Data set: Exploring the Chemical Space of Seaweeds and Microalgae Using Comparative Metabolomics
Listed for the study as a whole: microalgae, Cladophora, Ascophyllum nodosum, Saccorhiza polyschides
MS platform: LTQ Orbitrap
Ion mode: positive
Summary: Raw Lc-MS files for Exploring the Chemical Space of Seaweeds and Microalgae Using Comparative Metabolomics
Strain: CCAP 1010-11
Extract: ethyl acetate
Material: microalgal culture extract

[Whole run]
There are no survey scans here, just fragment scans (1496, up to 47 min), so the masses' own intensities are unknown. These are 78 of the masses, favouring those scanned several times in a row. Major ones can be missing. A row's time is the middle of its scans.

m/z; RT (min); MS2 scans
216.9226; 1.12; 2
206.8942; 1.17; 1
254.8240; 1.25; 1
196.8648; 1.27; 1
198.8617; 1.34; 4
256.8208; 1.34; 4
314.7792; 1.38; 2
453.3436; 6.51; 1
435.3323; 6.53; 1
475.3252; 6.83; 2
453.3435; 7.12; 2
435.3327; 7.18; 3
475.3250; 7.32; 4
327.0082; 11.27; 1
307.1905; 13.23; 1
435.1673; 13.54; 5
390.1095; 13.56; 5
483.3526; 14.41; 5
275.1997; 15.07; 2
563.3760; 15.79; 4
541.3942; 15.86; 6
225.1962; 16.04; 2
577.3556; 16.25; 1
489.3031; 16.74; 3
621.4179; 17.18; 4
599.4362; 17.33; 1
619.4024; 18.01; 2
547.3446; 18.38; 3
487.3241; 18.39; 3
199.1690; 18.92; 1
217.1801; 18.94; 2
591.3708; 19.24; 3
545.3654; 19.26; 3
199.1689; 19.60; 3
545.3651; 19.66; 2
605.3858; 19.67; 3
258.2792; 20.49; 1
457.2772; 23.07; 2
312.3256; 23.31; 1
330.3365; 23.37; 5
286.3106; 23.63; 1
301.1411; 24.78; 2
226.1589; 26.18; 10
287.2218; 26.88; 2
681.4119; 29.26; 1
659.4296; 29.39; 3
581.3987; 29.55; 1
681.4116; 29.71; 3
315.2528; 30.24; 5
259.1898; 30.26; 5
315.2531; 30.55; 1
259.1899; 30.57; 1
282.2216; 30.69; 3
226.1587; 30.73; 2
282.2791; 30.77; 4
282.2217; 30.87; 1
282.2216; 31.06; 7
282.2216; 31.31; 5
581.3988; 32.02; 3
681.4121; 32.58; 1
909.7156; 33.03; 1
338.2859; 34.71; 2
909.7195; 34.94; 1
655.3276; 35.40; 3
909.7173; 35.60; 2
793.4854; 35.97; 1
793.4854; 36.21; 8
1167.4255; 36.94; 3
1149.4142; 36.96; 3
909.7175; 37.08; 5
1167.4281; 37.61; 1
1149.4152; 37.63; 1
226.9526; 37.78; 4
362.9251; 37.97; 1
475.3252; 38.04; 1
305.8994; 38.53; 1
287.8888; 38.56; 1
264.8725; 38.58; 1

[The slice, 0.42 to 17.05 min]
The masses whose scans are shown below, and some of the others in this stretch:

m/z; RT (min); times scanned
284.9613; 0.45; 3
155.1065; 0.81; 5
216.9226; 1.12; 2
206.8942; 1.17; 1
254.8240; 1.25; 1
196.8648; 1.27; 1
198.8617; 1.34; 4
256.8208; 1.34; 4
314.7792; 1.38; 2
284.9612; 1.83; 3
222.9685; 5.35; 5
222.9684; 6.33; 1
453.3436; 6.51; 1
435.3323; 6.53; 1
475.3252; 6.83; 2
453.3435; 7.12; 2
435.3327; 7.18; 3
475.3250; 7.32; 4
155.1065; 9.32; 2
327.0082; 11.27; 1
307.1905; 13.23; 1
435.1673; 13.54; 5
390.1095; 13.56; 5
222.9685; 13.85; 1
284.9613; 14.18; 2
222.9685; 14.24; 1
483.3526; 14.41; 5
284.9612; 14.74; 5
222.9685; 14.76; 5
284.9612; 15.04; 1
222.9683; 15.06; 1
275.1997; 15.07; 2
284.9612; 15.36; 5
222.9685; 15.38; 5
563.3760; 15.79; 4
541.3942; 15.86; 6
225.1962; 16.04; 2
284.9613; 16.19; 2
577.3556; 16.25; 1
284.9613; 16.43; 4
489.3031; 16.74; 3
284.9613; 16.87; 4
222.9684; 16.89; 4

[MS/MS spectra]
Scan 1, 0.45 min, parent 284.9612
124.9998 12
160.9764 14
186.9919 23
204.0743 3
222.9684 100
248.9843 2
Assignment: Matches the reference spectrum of Tris(2-chloroethyl) phosphate. Formula C6H12Cl3O4P, ion [M+H]+, structure O=P(OCCCl)(OCCCl)OCCCl.
Annotated peaks: 248.9843 = C6H12Cl2O4P+ (HCl lost)

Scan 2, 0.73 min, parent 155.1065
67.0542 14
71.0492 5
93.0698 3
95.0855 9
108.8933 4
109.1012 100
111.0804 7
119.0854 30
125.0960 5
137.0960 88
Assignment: Ion formula C9H15O2+; adduct and structure open. Estimated probability 1.00.
Annotated peaks: 67.0542 = C5H7+ (C4H8O2 lost) | 71.0492 = C4H7O+ (C5H8O lost) | 95.0855 = C7H11+ (C2H4O2 lost) | 109.1012 = C8H13+ (CH2O2 lost) | 111.0804 = C7H11O+ (C2H4O lost) | 119.0854 = C9H11+ (2 H2O lost) | 125.0960 = C8H13O+ (CH2O lost) | 137.0960 = C9H13O+ (H2O lost)

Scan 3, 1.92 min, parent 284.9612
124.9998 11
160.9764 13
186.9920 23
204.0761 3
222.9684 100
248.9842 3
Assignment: Neutral formula C6H12Cl3O4P ([M+H]+); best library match Tris(2-chloroethyl) phosphate, SMILES O=P(OCCCl)(OCCCl)OCCCl. (Organic acids and derivatives / Organic phosphoric acids and derivatives).
Annotated peaks: 248.9842 = C6H12Cl2O4P+ (HCl lost)

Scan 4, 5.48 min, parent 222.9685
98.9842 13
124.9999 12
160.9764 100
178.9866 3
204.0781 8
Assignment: Ion formula C4H10Cl2O4P+; adduct and structure open. Possibly formed in the source. Estimated probability 0.95.

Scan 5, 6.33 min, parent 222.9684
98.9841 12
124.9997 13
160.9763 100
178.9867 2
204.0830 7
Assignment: Ion formula C4H10Cl2O4P+; adduct and structure open. Possibly formed in the source. Estimated probability 0.95.

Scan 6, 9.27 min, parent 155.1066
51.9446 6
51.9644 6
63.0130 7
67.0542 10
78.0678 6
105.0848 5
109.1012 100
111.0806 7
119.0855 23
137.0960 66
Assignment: Ion formula C9H15O2+; adduct and structure open. Estimated probability 1.00.
Annotated peaks: 67.0542 = C5H7+ (C4H8O2 lost) | 109.1012 = C8H13+ (CH2O2 lost) | 111.0806 = C7H11O+ (C2H4O lost) | 119.0855 = C9H11+ (2 H2O lost) | 137.0960 = C9H13O+ (H2O lost)

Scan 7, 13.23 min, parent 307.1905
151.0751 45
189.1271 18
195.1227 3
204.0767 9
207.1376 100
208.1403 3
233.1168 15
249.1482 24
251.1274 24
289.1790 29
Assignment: Ion formula C18H27O4+; adduct and structure open. Estimated probability 0.97.
Annotated peaks: 151.0751 = C9H11O2+ | 189.1271 = C13H17O+ | 207.1376 = C13H19O2+ | 233.1168 = C14H17O3+ (C4H10O lost) | 249.1482 = C15H21O3+ (C3H6O lost) | 251.1274 = C14H19O4+ (C4H8 lost) | 289.1790 = C18H25O3+ (H2O lost)

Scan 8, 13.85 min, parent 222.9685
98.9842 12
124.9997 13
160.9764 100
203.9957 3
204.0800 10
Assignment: Ion formula C4H10Cl2O4P+; adduct and structure open. Possibly formed in the source. Estimated probability 0.95.

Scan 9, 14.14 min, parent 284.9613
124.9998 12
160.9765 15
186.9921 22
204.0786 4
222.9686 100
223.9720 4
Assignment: [M+H]+, C6H12Cl3O4P, O(CCCl)P(=O)(OCCCl)OCCCl, Tris(2-chloroethyl) phosphate [level 2] Isomers are not excluded. Class: Organic acids and derivatives > Organic phosphoric acids and derivatives.

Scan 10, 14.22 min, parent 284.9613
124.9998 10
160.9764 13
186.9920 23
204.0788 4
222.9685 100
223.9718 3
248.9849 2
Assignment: [M+H]+, C6H12Cl3O4P, O=P(OCCCl)(OCCCl)OCCCl, Tris(2-chloroethyl) phosphate [level 2]. Class: Organic acids and derivatives / Organic phosphoric acids and derivatives.
Annotated peaks: 248.9849 = C6H12Cl2O4P+ (HCl lost)

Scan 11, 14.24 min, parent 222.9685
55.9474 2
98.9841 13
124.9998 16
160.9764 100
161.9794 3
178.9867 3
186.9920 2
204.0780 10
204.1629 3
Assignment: Ion formula C4H10Cl2O4P+; adduct and structure open. Possibly formed in the source. Estimated probability 0.95.

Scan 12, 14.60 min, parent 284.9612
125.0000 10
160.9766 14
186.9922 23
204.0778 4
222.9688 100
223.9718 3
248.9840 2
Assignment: [M+H]+, C6H12Cl3O4P, C(Cl)COP(=O)(OCCCl)OCCCl, Tris(2-chloroethyl) phosphate [level 2]. Compound class: Organic acids and derivatives > Organic phosphoric acids and derivatives.
Annotated peaks: 248.9840 = C6H12Cl2O4P+ (HCl lost)

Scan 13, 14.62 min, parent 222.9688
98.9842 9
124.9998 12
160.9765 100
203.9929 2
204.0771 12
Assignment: Ion formula C4H10Cl2O4P+; adduct and structure open. Possibly formed in the source. Estimated probability 0.95.

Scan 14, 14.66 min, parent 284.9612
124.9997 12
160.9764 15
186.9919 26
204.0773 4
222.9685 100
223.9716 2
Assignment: Putatively Tris(2-chloroethyl) phosphate (C6H12Cl3O4P, [M+H]+): C(CCl)OP(=O)(OCCCl)OCCCl A positional isomer or stereoisomer could give the same spectrum.

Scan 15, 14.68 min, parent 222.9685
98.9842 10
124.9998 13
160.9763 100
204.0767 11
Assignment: Ion formula C4H10Cl2O4P+; adduct and structure open. Possibly formed in the source. Estimated probability 0.95.

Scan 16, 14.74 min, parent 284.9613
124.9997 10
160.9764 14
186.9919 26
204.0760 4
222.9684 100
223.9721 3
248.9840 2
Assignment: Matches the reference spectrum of Tris(2-chloroethyl) phosphate. Formula C6H12Cl3O4P, ion [M+H]+, structure O=P(OCCCl)(OCCCl)OCCCl.
Annotated peaks: 248.9840 = C6H12Cl2O4P+ (HCl lost)

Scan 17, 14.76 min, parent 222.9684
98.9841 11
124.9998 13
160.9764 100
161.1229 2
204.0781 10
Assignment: Ion formula C4H10Cl2O4P+; adduct and structure open. Possibly formed in the source. Estimated probability 0.95.

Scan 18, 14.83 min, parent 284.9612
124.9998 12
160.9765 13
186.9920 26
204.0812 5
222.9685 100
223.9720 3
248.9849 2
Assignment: Tris(2-chloroethyl) phosphate, C6H12Cl3O4P, [M+H]+, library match (level 2). SMILES O=P(OCCCl)(OCCCl)OCCCl A positional isomer or stereoisomer could give the same spectrum.
Annotated peaks: 248.9849 = C6H12Cl2O4P+ (HCl lost)

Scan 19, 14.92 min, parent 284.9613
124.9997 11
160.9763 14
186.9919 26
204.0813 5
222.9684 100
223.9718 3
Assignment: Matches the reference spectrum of Tris(2-chloroethyl) phosphate. Formula C6H12Cl3O4P, ion [M+H]+, structure O=P(OCCCl)(OCCCl)OCCCl. Compound class: Organic acids and derivatives > Organic phosphoric acids and derivatives.

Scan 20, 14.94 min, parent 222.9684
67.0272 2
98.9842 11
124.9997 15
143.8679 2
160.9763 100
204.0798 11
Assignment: Ion formula C4H10Cl2O4P+; adduct and structure open. Possibly formed in the source. Estimated probability 0.95.

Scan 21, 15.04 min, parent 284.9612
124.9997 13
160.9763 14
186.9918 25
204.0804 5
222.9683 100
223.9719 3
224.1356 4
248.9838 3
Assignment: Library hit: Tris(2-chloroethyl) phosphate; C6H12Cl3O4P; [M+H]+; O=P(OCCCl)(OCCCl)OCCCl. (Organic acids and derivatives > Organic phosphoric acids and derivatives).
Annotated peaks: 248.9838 = C6H12Cl2O4P+ (HCl lost)

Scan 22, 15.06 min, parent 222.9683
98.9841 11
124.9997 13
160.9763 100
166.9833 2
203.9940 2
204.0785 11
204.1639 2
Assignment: Ion formula C4H10Cl2O4P+; adduct and structure open. Possibly formed in the source. Estimated probability 0.95.

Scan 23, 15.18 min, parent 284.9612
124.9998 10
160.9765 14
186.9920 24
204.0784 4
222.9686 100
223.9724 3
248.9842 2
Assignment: Putatively Tris(2-chloroethyl) phosphate (C6H12Cl3O4P, [M+H]+): O=P(OCCCl)(OCCCl)OCCCl. (Organic acids and derivatives > Organic phosphoric acids and derivatives).
Annotated peaks: 248.9842 = C6H12Cl2O4P+ (HCl lost)

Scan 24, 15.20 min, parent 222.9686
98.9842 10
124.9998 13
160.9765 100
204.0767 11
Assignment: Ion formula C4H10Cl2O4P+; adduct and structure open. Possibly formed in the source. Estimated probability 0.95.

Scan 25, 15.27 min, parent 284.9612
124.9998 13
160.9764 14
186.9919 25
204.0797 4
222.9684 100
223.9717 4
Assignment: Neutral formula C6H12Cl3O4P ([M+H]+); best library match Tris(2-chloroethyl) phosphate, SMILES O=P(OCCCl)(OCCCl)OCCCl. Belongs to Organic acids and derivatives > Organic phosphoric acids and derivatives.

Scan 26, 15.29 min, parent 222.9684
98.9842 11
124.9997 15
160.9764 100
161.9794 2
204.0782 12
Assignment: Ion formula C4H10Cl2O4P+; adduct and structure open. Possibly formed in the source. Estimated probability 0.95.

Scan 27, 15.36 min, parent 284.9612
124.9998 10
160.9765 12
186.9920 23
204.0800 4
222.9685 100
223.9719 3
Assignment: C6H12Cl3O4P, seen as [M+H]+. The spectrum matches Tris(2-chloroethyl) phosphate, O=P(OCCCl)(OCCCl)OCCCl (MSI level 2). Isomers are not excluded.

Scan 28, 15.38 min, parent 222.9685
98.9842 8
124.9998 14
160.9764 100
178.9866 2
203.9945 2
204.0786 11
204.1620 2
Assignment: Ion formula C4H10Cl2O4P+; adduct and structure open. Possibly formed in the source. Estimated probability 0.95.

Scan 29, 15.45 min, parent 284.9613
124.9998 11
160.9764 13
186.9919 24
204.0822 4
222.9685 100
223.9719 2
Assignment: [M+H]+ of Tris(2-chloroethyl) phosphate (C6H12Cl3O4P); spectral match. O=P(OCCCl)(OCCCl)OCCCl No standard was run, so an isomer is possible.

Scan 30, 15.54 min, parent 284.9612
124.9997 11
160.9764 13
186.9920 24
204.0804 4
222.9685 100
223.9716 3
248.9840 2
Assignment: C6H12Cl3O4P, seen as [M+H]+. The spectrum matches Tris(2-chloroethyl) phosphate, O=P(OCCCl)(OCCCl)OCCCl (MSI level 2). Stereochemistry is not determined.
Annotated peaks: 248.9840 = C6H12Cl2O4P+ (HCl lost)

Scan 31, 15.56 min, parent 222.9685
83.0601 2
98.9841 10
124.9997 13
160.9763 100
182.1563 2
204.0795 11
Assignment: Ion formula C4H10Cl2O4P+; adduct and structure open. Possibly formed in the source. Estimated probability 0.95.

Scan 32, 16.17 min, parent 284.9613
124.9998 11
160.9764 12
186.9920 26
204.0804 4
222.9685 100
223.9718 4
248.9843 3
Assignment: [M+H]+ of Tris(2-chloroethyl) phosphate (C6H12Cl3O4P); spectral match. C(CCl)OP(=O)(OCCCl)OCCCl. Class: Organic acids and derivatives / Organic phosphoric acids and derivatives.
Annotated peaks: 248.9843 = C6H12Cl2O4P+ (HCl lost)

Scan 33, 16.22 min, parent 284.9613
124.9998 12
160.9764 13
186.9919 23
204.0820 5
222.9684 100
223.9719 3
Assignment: Neutral formula C6H12Cl3O4P ([M+H]+); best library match Tris(2-chloroethyl) phosphate, SMILES O=P(OCCCl)(OCCCl)OCCCl. No standard was run, so an isomer is possible. (Organic acids and derivatives > Organic phosphoric acids and derivatives)

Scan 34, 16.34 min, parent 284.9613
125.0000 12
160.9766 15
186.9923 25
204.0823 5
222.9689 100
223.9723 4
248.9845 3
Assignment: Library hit: Tris(2-chloroethyl) phosphate; C6H12Cl3O4P; [M+H]+; O=P(OCCCl)(OCCCl)OCCCl.
Annotated peaks: 248.9845 = C6H12Cl2O4P+ (HCl lost)

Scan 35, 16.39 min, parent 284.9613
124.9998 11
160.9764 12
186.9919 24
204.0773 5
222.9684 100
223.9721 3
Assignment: [M+H]+, C6H12Cl3O4P, ClCCOP(=O)(OCCCl)OCCCl, Tris(2-chloroethyl) phosphate [level 2]. (Organic phosphoric acids and derivatives)

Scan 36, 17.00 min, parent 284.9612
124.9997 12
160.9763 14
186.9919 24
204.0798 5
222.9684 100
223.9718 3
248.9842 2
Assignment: Tris(2-chloroethyl) phosphate, C6H12Cl3O4P, [M+H]+, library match (level 2). SMILES O=P(OCCCl)(OCCCl)OCCCl.
Annotated peaks: 248.9842 = C6H12Cl2O4P+ (HCl lost)

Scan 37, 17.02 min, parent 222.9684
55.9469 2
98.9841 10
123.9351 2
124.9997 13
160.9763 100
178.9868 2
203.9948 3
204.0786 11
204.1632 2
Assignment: Ion formula C4H10Cl2O4P+; adduct and structure open. Possibly formed in the source. Estimated probability 0.95.

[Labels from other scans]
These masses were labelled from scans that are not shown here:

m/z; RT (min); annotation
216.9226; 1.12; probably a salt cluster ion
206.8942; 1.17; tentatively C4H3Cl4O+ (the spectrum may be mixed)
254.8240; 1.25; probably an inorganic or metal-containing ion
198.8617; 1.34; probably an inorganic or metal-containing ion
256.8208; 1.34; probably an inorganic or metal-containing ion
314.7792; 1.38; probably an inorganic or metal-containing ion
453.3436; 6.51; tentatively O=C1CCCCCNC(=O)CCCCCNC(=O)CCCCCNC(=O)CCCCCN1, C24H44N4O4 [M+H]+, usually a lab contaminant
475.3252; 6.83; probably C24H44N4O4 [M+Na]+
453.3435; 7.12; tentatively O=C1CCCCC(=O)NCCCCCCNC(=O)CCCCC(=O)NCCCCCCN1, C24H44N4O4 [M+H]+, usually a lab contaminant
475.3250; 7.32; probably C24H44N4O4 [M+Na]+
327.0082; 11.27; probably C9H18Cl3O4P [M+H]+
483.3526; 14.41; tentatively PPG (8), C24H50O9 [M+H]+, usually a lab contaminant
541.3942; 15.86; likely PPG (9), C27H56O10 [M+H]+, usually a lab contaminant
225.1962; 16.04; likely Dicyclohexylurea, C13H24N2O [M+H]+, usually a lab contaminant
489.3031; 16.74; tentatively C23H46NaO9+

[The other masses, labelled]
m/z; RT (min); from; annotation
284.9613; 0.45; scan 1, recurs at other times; putatively Tris(2-chloroethyl) phosphate, C6H12Cl3O4P [M+H]+, usually a lab contaminant (perhaps background, or a peak's tail)
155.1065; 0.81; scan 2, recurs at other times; C9H15O2+ (perhaps background, or a peak's tail)
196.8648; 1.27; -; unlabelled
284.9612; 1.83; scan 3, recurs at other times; putatively Tris(2-chloroethyl) phosphate, C6H12Cl3O4P [M+H]+, usually a lab contaminant (perhaps background, or a peak's tail)
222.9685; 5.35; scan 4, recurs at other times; probably C4H10Cl2O4P+ (perhaps background, or a peak's tail)
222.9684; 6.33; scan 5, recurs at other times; probably C4H10Cl2O4P+ (perhaps background, or a peak's tail)
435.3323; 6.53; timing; probably [M+H-H2O]+ of the molecule that gives 453.3436 (tentatively O=C1CCCCCNC(=O)CCCCCNC(=O)CCCCCNC(=O)CCCCCN1), usually a lab contaminant
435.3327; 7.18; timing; probably [M+H-H2O]+ of the molecule that gives 453.3435 (tentatively O=C1CCCCC(=O)NCCCCCCNC(=O)CCCCC(=O)NCCCCCCN1), usually a lab contaminant
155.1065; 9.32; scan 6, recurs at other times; C9H15O2+ (perhaps background, or a peak's tail)
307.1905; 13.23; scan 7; C18H27O4+
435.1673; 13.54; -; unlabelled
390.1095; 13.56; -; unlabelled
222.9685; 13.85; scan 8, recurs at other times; probably C4H10Cl2O4P+ (perhaps background, or a peak's tail)
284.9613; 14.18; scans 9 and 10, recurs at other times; putatively Tris(2-chloroethyl) phosphate, C6H12Cl3O4P [M+H]+, usually a lab contaminant (perhaps background, or a peak's tail)
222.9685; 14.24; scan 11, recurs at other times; probably C4H10Cl2O4P+ (perhaps background, or a peak's tail)
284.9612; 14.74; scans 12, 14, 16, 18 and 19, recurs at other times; putatively Tris(2-chloroethyl) phosphate, C6H12Cl3O4P [M+H]+, usually a lab contaminant (perhaps background, or a peak's tail)
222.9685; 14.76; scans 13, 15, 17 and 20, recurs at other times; probably C4H10Cl2O4P+ (perhaps background, or a peak's tail)
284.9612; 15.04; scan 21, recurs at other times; putatively Tris(2-chloroethyl) phosphate, C6H12Cl3O4P [M+H]+, usually a lab contaminant (perhaps background, or a peak's tail)
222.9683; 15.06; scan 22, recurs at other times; probably C4H10Cl2O4P+ (perhaps background, or a peak's tail)
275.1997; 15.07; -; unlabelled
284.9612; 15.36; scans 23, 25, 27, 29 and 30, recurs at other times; putatively Tris(2-chloroethyl) phosphate, C6H12Cl3O4P [M+H]+, usually a lab contaminant (perhaps background, or a peak's tail)
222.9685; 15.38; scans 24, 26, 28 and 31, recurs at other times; probably C4H10Cl2O4P+ (perhaps background, or a peak's tail)
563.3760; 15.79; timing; probably [M+Na]+ of the molecule that gives 541.3942 (likely PPG (9)), usually a lab contaminant
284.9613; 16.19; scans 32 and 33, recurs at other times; putatively Tris(2-chloroethyl) phosphate, C6H12Cl3O4P [M+H]+, usually a lab contaminant (perhaps background, or a peak's tail)
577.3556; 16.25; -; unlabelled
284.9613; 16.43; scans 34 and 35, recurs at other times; putatively Tris(2-chloroethyl) phosphate, C6H12Cl3O4P [M+H]+, usually a lab contaminant (perhaps background, or a peak's tail)
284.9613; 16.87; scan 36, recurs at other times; putatively Tris(2-chloroethyl) phosphate, C6H12Cl3O4P [M+H]+, usually a lab contaminant (perhaps background, or a peak's tail)
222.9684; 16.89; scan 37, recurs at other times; probably C4H10Cl2O4P+ (perhaps background, or a peak's tail)

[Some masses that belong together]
- At 6.51 min, 2 masses probably come from one molecule, tentatively O=C1CCCCCNC(=O)CCCCCNC(=O)CCCCCNC(=O)CCCCCN1 (C24H44N4O4), usually a lab contaminant: 453.3436 [M+H]+ and 435.3323 [M+H-H2O]+.
- At 7.12 min, 2 masses probably come from one molecule, tentatively O=C1CCCCC(=O)NCCCCCCNC(=O)CCCCC(=O)NCCCCCCN1 (C24H44N4O4), usually a lab contaminant: 453.3435 [M+H]+ and 435.3327 [M+H-H2O]+.
- At 15.86 min, 2 masses probably come from one molecule, likely PPG (9) (C27H56O10), usually a lab contaminant: 541.3942 [M+H]+ and 563.3760 [M+Na]+.